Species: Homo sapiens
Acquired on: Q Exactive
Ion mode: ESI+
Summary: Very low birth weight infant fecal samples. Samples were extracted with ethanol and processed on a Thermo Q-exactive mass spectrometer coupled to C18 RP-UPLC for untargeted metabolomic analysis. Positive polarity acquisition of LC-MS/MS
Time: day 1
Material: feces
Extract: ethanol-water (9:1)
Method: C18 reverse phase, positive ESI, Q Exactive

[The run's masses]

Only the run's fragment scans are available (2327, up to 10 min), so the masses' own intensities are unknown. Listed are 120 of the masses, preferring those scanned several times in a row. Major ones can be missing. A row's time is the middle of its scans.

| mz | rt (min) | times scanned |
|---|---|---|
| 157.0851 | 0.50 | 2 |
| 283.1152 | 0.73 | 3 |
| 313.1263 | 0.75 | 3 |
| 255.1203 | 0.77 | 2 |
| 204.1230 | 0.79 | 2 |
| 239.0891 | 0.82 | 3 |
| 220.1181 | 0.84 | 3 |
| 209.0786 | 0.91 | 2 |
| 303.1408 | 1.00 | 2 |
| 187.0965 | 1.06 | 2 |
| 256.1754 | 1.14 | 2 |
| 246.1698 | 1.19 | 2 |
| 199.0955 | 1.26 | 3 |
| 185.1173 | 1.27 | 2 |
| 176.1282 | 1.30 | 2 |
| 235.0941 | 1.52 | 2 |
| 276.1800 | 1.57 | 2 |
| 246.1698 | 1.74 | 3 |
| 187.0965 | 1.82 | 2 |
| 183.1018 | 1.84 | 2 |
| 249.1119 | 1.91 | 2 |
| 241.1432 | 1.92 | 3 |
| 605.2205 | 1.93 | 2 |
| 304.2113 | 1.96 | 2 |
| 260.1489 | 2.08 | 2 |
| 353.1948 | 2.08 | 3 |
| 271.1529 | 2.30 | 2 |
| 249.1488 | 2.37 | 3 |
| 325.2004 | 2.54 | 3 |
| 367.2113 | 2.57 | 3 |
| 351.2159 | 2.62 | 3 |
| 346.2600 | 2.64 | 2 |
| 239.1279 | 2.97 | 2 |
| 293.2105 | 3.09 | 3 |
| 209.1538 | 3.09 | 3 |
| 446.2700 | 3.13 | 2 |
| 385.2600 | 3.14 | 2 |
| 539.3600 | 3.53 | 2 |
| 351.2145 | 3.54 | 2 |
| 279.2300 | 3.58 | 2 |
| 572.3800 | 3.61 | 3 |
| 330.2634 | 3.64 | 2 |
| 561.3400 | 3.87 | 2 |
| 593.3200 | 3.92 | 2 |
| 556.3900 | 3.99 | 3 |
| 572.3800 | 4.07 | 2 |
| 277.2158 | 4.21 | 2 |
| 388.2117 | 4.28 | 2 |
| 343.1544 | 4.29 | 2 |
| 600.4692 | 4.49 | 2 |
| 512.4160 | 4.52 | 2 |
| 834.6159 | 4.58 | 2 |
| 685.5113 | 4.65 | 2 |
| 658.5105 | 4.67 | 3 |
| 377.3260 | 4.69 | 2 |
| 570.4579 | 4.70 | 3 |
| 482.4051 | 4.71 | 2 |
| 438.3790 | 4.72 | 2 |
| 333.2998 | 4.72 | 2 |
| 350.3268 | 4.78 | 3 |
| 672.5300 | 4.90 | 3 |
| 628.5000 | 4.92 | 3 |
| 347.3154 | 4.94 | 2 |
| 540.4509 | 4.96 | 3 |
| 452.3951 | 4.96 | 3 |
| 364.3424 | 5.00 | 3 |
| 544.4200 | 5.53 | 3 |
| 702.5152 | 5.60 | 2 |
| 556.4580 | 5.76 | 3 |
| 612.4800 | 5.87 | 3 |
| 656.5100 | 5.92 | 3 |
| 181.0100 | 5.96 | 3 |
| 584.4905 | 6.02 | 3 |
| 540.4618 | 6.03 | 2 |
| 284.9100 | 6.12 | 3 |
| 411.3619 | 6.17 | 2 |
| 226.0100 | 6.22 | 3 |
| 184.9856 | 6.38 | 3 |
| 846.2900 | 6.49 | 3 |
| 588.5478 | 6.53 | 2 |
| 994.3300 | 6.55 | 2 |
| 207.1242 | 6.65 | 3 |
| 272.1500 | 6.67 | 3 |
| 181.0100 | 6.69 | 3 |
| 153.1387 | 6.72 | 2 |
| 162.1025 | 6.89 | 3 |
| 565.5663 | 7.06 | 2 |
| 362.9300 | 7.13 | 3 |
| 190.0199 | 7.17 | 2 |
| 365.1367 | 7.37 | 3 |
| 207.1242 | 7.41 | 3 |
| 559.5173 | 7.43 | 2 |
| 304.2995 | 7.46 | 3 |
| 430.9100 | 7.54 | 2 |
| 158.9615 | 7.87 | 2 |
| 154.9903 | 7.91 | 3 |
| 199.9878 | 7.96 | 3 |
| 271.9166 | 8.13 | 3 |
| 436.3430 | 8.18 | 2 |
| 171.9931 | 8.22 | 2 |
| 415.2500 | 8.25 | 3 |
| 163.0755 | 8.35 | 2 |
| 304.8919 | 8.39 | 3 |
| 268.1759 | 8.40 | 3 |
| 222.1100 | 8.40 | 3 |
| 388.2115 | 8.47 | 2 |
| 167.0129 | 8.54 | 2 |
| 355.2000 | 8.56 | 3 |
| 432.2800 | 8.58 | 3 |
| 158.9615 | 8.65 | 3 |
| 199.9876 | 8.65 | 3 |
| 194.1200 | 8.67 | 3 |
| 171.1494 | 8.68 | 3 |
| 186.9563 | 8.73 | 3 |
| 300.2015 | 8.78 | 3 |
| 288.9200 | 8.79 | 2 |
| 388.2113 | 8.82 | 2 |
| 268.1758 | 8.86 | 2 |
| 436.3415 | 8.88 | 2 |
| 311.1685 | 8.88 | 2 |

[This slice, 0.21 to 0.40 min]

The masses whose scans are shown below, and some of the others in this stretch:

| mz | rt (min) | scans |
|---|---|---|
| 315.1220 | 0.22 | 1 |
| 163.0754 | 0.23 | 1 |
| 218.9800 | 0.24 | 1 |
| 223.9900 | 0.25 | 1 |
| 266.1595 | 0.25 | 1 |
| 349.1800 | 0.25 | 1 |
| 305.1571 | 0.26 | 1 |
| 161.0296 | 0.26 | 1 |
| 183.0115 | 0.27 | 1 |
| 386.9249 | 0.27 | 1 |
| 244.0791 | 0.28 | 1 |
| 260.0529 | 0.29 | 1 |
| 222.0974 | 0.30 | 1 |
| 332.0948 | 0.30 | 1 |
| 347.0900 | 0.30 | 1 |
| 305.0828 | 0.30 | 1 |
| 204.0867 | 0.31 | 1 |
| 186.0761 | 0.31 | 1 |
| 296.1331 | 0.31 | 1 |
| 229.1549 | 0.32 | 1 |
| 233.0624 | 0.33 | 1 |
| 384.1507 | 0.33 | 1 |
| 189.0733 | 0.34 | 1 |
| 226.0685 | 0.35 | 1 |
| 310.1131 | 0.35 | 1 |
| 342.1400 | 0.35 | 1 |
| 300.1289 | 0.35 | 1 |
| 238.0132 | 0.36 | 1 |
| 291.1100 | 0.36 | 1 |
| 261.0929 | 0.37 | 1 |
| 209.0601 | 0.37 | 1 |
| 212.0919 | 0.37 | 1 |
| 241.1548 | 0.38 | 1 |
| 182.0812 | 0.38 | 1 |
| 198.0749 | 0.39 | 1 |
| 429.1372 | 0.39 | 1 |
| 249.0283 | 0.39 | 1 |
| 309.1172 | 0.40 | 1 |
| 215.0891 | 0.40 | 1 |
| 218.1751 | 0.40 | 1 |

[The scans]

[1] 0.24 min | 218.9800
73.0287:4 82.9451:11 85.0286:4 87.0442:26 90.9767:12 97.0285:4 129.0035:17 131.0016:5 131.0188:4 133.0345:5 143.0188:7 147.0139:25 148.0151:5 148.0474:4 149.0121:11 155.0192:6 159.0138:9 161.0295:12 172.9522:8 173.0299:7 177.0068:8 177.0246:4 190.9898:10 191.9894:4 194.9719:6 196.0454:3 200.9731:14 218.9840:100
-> Likely inorganic or metal-containing ion. A better scan would help confirm this. (p = 0.78)

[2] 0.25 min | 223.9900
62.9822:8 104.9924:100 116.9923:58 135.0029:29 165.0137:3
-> Likely inorganic or metal-containing ion. A better scan would help confirm this. (p = 0.66)

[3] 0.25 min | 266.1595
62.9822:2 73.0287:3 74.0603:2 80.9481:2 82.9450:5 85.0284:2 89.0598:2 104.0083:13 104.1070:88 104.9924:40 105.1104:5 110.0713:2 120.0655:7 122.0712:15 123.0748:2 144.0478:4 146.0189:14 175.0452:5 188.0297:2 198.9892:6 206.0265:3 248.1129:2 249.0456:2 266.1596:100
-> C11H24NO6+; most likely C11H24NO6 as [M]+. No structure assigned. A better scan would help confirm this. (p = 0.74).
Peak assignments:
  104.1070 = C5H14NO+ (C6H10O5 lost)
  120.0655 = C4H10NO3+ (C7H14O3 lost)
  266.1596 = C11H24NO6+ precursor
Ranked candidates:
  C[N+](C)(C)CCOC1OC(CO)C(O)C(O)C1O as [M]+ (28%)
  5-aminopentyl beta-mannopyranoside, NCCCCCOC1OC(CO)C(O)C(O)C1O as [M+H]+ (4%)
  none of these (68%)

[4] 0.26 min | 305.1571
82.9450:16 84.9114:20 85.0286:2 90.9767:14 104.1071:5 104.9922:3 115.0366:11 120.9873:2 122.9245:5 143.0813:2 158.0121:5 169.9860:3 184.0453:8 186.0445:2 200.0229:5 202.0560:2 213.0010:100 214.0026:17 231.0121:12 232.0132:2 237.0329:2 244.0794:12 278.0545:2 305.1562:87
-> Tentative composition C12H26NaO7+. Another ion of the same compound would help confirm this.

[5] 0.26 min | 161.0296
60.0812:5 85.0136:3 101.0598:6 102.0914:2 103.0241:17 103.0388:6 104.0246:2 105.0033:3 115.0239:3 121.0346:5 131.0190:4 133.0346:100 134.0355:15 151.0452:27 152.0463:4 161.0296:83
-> Probably not a sample metabolite as such: magnesium adduct ion, MgC4H9O5+. (p = 0.94)

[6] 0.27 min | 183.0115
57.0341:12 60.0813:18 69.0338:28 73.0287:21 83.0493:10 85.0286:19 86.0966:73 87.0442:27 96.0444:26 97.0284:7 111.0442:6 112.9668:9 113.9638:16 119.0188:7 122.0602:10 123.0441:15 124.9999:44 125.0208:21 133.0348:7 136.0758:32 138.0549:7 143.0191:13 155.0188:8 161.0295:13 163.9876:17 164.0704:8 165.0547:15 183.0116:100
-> Low-mass fragments fit 111.0442 C6H7O2+, 85.0286 C4H5O2+, 69.0338 C4H5O+, 57.0341 C3H5O+. Often a marker: 85.0286 (the acylcarnitine marker); isomers are possible. Formula: undetermined. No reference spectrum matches.

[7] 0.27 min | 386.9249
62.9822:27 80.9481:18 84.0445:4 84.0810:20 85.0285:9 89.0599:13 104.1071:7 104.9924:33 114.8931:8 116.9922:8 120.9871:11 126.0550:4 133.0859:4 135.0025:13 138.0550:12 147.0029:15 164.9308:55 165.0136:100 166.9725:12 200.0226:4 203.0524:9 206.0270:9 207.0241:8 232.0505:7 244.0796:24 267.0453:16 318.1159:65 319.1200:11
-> Likely inorganic or metal-containing ion. A better scan would help confirm this. (p = 0.77)

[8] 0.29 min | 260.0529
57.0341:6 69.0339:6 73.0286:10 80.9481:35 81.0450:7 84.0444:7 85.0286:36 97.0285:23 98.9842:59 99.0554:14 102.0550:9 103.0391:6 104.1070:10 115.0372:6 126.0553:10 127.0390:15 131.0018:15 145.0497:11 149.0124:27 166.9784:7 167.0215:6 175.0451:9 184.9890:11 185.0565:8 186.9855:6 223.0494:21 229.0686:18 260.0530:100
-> [M+K]+ of C8H15NO6; probably N-acetylglucosamine, CC(=O)NC1C(O)OC(CO)C(O)C1O or a near isomer. (p = 0.70). Likely class: Organooxygen compounds. Another ion of the same compound would help confirm this.
Peak assignments:
  57.0341 = C3H5O+
  69.0339 = C4H5O+ (C4H10KNO5 lost)
  73.0286 = C3H5O2+ (C5H10KNO4 lost)
  84.0444 = C4H6NO+ (C4H9KO5 lost)
  85.0286 = C4H5O2+ (C4H10KNO4 lost)
  97.0285 = C5H5O2+
  98.9842 = C2H4KO2+ (C6H11NO4 lost)
  102.0550 = C4H8NO2+ (C4H7KO4 lost)
  103.0391 = C4H7O3+ (C4H8KNO3 lost)
  104.1070 = C5H14NO+ (C3HKO5 lost)
  126.0553 = C6H8NO2+
  127.0390 = C6H7O3+
  145.0497 = C6H9O4+ (C2H6KNO2 lost)
  260.0530 = C8H15KNO6+ precursor

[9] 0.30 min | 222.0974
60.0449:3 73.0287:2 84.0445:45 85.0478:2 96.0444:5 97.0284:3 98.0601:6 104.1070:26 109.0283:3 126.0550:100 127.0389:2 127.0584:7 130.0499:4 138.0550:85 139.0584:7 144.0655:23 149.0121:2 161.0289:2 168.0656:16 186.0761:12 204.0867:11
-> Appears at about the same time as scan 8, and the two masses fit one molecule, C8H15NO6, as [M+K]+ there and [M+H]+ here. Level 2: N-acetylglucosamine | C8H15NO6 | [M+H]+ | CC(=O)NC1C(O)OC(CO)C(O)C1O.
Peak assignments:
  60.0449 = C2H6NO+ (C6H10O5 lost)
  84.0445 = C4H6NO+ (C4H10O5 lost)
  96.0444 = C5H6NO+
  97.0284 = C5H5O2+
  98.0601 = C5H8NO+ (C3H8O5 lost)
  109.0283 = C6H5O2+
  126.0550 = C6H8NO2+
  127.0389 = C6H7O3+
  138.0550 = C7H8NO2+
  144.0655 = C6H10NO3+ (C2H6O3 lost)
  168.0656 = C8H10NO3+ (3 H2O lost)
  186.0761 = C8H12NO4+ (2 H2O lost)
  204.0867 = C8H14NO5+ HexNAc oxonium

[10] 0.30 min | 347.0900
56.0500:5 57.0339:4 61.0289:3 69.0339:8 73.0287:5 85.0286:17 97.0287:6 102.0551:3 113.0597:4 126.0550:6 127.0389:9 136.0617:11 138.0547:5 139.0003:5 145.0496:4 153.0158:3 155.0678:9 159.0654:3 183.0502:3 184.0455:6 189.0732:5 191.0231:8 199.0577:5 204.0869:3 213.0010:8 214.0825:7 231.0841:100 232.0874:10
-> Low-mass fragments fit 97.0287 C5H5O2+, 85.0286 C4H5O2+, 73.0287 C3H5O2+, 69.0339 C4H5O+, 56.0500 C3H6N+. Formula: undetermined. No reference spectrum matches.

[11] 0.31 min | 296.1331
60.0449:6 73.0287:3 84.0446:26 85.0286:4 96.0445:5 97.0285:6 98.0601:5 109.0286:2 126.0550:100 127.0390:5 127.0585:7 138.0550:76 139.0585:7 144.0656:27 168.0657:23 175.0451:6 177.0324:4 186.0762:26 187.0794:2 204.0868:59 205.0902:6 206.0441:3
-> C11H22NO8+; most likely C11H21NO8 as [M+H]+. No structure assigned. (p = 0.98).
Peak assignments:
  60.0449 = C2H6NO+
  84.0446 = C4H6NO+
  85.0286 = C4H5O2+
  96.0445 = C5H6NO+
  97.0285 = C5H5O2+
  98.0601 = C5H8NO+ (C6H14O7 lost)
  126.0550 = C6H8NO2+
  127.0390 = C6H7O3+
  138.0550 = C7H8NO2+
  144.0656 = C6H10NO3+ (C5H12O5 lost)
  168.0657 = C8H10NO3+
  186.0762 = C8H12NO4+
  204.0868 = C8H14NO5+ (C3H8O3 lost)

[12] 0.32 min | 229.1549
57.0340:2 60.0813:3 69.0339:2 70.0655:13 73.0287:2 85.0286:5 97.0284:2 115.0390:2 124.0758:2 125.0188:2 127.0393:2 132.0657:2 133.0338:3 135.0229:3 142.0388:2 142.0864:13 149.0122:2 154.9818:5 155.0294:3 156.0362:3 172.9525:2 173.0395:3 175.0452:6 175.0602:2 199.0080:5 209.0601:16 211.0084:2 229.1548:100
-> Tentative composition C11H21N2O3+. A better scan would help confirm this.

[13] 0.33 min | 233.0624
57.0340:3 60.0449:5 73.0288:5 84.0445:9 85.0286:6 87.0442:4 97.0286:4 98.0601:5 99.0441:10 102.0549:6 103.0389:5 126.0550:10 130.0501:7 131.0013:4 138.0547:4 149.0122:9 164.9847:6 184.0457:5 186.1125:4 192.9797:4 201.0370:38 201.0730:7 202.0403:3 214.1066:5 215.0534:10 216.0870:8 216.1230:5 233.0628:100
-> Composition C7H14NaO7+; not identified further. A better scan would help confirm this.

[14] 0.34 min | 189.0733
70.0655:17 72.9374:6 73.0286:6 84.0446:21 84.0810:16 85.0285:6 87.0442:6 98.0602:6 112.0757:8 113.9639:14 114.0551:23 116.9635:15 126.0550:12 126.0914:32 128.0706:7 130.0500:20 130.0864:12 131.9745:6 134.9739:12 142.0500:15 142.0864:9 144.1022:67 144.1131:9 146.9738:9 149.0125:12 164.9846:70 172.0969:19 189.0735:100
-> Low-mass fragments fit 142.0500 C6H8NO3+, 130.0500 C5H8NO3+, 114.0551 C5H8NO2+, 98.0602 C5H8NO+, 84.0810 C5H10N+, 84.0446 C4H6NO+, 70.0655 C4H8N+. Often a marker: 84.0810 (lysine or pipecolate immonium), 84.0446 (glutamate or glutamine fragment), 70.0655 (proline immonium); isomers are possible. Formula: undetermined. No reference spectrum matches.

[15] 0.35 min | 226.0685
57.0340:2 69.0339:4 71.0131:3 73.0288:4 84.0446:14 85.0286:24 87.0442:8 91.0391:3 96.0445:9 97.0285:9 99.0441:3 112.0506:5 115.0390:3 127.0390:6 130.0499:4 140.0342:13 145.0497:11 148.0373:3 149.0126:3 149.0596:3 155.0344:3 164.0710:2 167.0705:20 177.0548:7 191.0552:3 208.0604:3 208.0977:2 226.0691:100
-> Tentative composition C8H13NNaO5+. A better scan would help confirm this. (p = 0.78).
Peak assignments:
  57.0340 = C3H5O+ (C5H8NNaO4 lost)
  69.0339 = C4H5O+ (C4H8NNaO4 lost)
  71.0131 = C3H3O2+ (C5H10NNaO3 lost)
  73.0288 = C3H5O2+ (C5H8NNaO3 lost)
  84.0446 = C4H6NO+ (C4H7NaO4 lost)
  85.0286 = C4H5O2+ (C4H8NNaO3 lost)
  87.0442 = C4H7O2+ (C4H6NNaO3 lost)
  91.0391 = C3H7O3+ (C5H6NNaO2 lost)
  96.0445 = C5H6NO+ (C3H7NaO4 lost)
  97.0285 = C5H5O2+ (C3H8NNaO3 lost)
  99.0441 = C5H7O2+ (C3H6NNaO3 lost)
  115.0390 = C5H7O3+ (C3H6NNaO2 lost)
  127.0390 = C6H7O3+ (C2H6NNaO2 lost)
  130.0499 = C5H8NO3+ (C3H5NaO2 lost)
  140.0342 = C6H6NO3+
  145.0497 = C6H9O4+ (C2H4NNaO lost)
  148.0373 = C6H7NNaO2+ (C2H6O3 lost)
  155.0344 = C7H7O4+
  226.0691 = C8H13NNaO5+ precursor

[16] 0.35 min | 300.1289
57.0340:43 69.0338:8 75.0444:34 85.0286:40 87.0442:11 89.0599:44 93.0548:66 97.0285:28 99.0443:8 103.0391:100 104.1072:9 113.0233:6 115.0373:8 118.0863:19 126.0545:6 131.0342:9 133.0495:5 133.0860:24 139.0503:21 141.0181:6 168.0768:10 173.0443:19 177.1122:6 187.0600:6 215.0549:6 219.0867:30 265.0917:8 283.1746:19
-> C10H22NO9+; most likely C10H18O9 as [M+NH4]+. No structure assigned. (p = 0.94).
Peak assignments:
  57.0340 = C3H5O+
  69.0338 = C4H5O+
  75.0444 = C3H7O2+
  85.0286 = C4H5O2+
  87.0442 = C4H7O2+
  89.0599 = C4H9O2+
  93.0548 = C3H9O3+
  97.0285 = C5H5O2+
  99.0443 = C5H7O2+
  103.0391 = C4H7O3+ (C6H15NO6 lost)
  113.0233 = C5H5O3+
  131.0342 = C5H7O4+
  133.0495 = C5H9O4+ (C5H13NO5 lost)
  133.0860 = C6H13O3+ (C4H9NO6 lost)
  141.0181 = C6H5O4+
  173.0443 = C7H9O5+
  177.1122 = C8H17O4+ (C2H5NO5 lost)
  187.0600 = C8H11O5+
  215.0549 = C9H11O6+
  219.0867 = C9H15O6+
  265.0917 = C10H17O8+ (H2O + NH3 lost)

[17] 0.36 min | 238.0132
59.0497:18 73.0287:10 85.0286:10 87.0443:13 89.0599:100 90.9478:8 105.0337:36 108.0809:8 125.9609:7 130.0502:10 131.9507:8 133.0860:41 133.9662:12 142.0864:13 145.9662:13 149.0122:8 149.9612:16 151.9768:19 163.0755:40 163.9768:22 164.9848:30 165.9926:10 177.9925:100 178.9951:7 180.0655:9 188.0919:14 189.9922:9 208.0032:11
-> Probably not a sample metabolite as such: iron adduct ion, FeC6H14O6+. (p = 0.88)

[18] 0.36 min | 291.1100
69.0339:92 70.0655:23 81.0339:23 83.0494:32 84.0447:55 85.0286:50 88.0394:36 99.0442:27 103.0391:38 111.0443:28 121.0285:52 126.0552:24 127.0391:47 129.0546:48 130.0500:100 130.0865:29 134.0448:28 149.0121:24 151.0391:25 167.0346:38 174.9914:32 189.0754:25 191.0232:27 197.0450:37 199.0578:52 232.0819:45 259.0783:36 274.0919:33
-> Low-mass fragments fit 130.0865 C6H12NO2+, 130.0500 C5H8NO3+, 126.0552 C6H8NO2+, 111.0443 C6H7O2+, 103.0391 C4H7O3+, 99.0442 C5H7O2+, 88.0394 C3H6NO2+, 85.0286 C4H5O2+, 84.0447 C4H6NO+, 83.0494 C5H7O+, 81.0339 C5H5O+, 70.0655 C4H8N+, 69.0339 C4H5O+. Often a marker: 84.0447 (glutamate or glutamine fragment), 70.0655 (proline immonium); isomers are possible. Candidate ion formulas, none certain: C11H20N2O5P+ 0.21. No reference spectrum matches.

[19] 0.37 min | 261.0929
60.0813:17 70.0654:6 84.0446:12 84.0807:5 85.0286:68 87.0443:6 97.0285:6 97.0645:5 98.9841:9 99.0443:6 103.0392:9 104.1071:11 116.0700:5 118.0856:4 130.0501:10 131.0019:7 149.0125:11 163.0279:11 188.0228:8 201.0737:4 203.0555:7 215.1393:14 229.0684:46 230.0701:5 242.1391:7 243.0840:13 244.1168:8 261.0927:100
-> Low-mass fragments fit 103.0392 C4H7O3+, 99.0443 C5H7O2+, 87.0443 C4H7O2+, 85.0286 C4H5O2+, 60.0813 C3H10N+. Often a marker: 85.0286 (the acylcarnitine marker); isomers are possible. Formula: undetermined. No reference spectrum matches.

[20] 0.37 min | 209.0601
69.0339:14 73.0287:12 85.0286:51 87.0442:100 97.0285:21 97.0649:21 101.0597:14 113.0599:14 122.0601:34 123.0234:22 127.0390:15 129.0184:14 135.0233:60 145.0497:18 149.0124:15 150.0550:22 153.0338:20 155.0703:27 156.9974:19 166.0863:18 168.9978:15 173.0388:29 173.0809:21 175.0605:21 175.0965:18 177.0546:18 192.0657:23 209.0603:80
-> Losses from the precursor: 2 H2O to 173.0388. Low-mass fragments fit 113.0599 C6H9O2+, 87.0442 C4H7O2+, 85.0286 C4H5O2+, 73.0287 C3H5O2+, 69.0339 C4H5O+. Candidate ion formulas, none certain: C14H9O2+ 0.39. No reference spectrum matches.

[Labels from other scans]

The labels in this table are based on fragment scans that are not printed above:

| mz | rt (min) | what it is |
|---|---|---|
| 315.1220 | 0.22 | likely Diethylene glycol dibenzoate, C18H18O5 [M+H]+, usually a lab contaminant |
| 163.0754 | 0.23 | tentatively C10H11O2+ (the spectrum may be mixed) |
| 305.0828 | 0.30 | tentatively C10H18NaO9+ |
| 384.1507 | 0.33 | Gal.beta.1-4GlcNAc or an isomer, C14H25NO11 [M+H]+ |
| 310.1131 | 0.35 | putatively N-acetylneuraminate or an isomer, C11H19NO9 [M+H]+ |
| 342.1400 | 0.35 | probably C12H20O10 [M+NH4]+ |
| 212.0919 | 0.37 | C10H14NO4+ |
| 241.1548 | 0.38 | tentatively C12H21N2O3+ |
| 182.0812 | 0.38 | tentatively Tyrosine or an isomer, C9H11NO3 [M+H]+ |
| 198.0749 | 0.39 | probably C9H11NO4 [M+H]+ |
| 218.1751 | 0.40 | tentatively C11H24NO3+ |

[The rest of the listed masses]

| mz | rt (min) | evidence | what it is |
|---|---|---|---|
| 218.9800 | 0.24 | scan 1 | probably an inorganic or metal-containing ion |
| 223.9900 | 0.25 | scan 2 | probably an inorganic or metal-containing ion |
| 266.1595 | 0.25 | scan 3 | probably C11H24NO6 [M]+ |
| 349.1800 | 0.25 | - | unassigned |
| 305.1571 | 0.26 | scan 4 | tentatively C12H26NaO7+ |
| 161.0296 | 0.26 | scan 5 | probably a magnesium adduct ion |
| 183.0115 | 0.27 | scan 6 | unassigned |
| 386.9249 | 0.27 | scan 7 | probably an inorganic or metal-containing ion |
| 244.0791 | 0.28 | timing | probably [M+Na]+ of the molecule that gives 222.0974 (putatively N-acetylglucosamine) |
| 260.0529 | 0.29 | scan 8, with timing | probably [M+K]+ of the molecule that gives 222.0974 (putatively N-acetylglucosamine) |
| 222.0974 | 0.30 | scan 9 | putatively N-acetylglucosamine, C8H15NO6 [M+H]+ |
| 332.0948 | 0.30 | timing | probably [M+Na]+ of the molecule that gives 310.1131 (putatively N-acetylneuraminate or an isomer) |
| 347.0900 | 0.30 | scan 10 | unassigned |
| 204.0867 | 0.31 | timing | probably [M+H-H2O]+ of the molecule that gives 222.0974 (putatively N-acetylglucosamine) |
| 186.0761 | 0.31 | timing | probably [M+H-2H2O]+ of the molecule that gives 222.0974 (putatively N-acetylglucosamine) |
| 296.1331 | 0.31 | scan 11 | probably C11H21NO8 [M+H]+ |
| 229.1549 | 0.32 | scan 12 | tentatively C11H21N2O3+ |
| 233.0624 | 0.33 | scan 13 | probably C7H14NaO7+ |
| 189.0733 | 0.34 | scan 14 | unassigned |
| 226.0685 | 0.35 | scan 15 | tentatively C8H13NNaO5+ |
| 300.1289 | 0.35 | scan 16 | probably C10H18O9 [M+NH4]+ |
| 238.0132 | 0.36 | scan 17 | probably an iron adduct ion |
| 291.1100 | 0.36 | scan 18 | unassigned |
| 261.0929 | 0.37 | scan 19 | unassigned |
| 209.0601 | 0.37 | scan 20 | unassigned |
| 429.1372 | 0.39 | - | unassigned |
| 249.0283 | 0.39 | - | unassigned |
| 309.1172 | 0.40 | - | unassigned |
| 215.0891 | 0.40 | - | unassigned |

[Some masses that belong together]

- At 0.30 min, 5 masses probably come from one molecule, putatively N-acetylglucosamine (C8H15NO6): 222.0974 [M+H]+, 244.0791 [M+Na]+, 260.0529 [M+K]+, 204.0867 [M+H-H2O]+ and 186.0761 [M+H-2H2O]+.
- At 0.35 min, 2 masses probably come from one molecule, putatively N-acetylneuraminate or an isomer (C11H19NO9): 310.1131 [M+H]+ and 332.0948 [M+Na]+.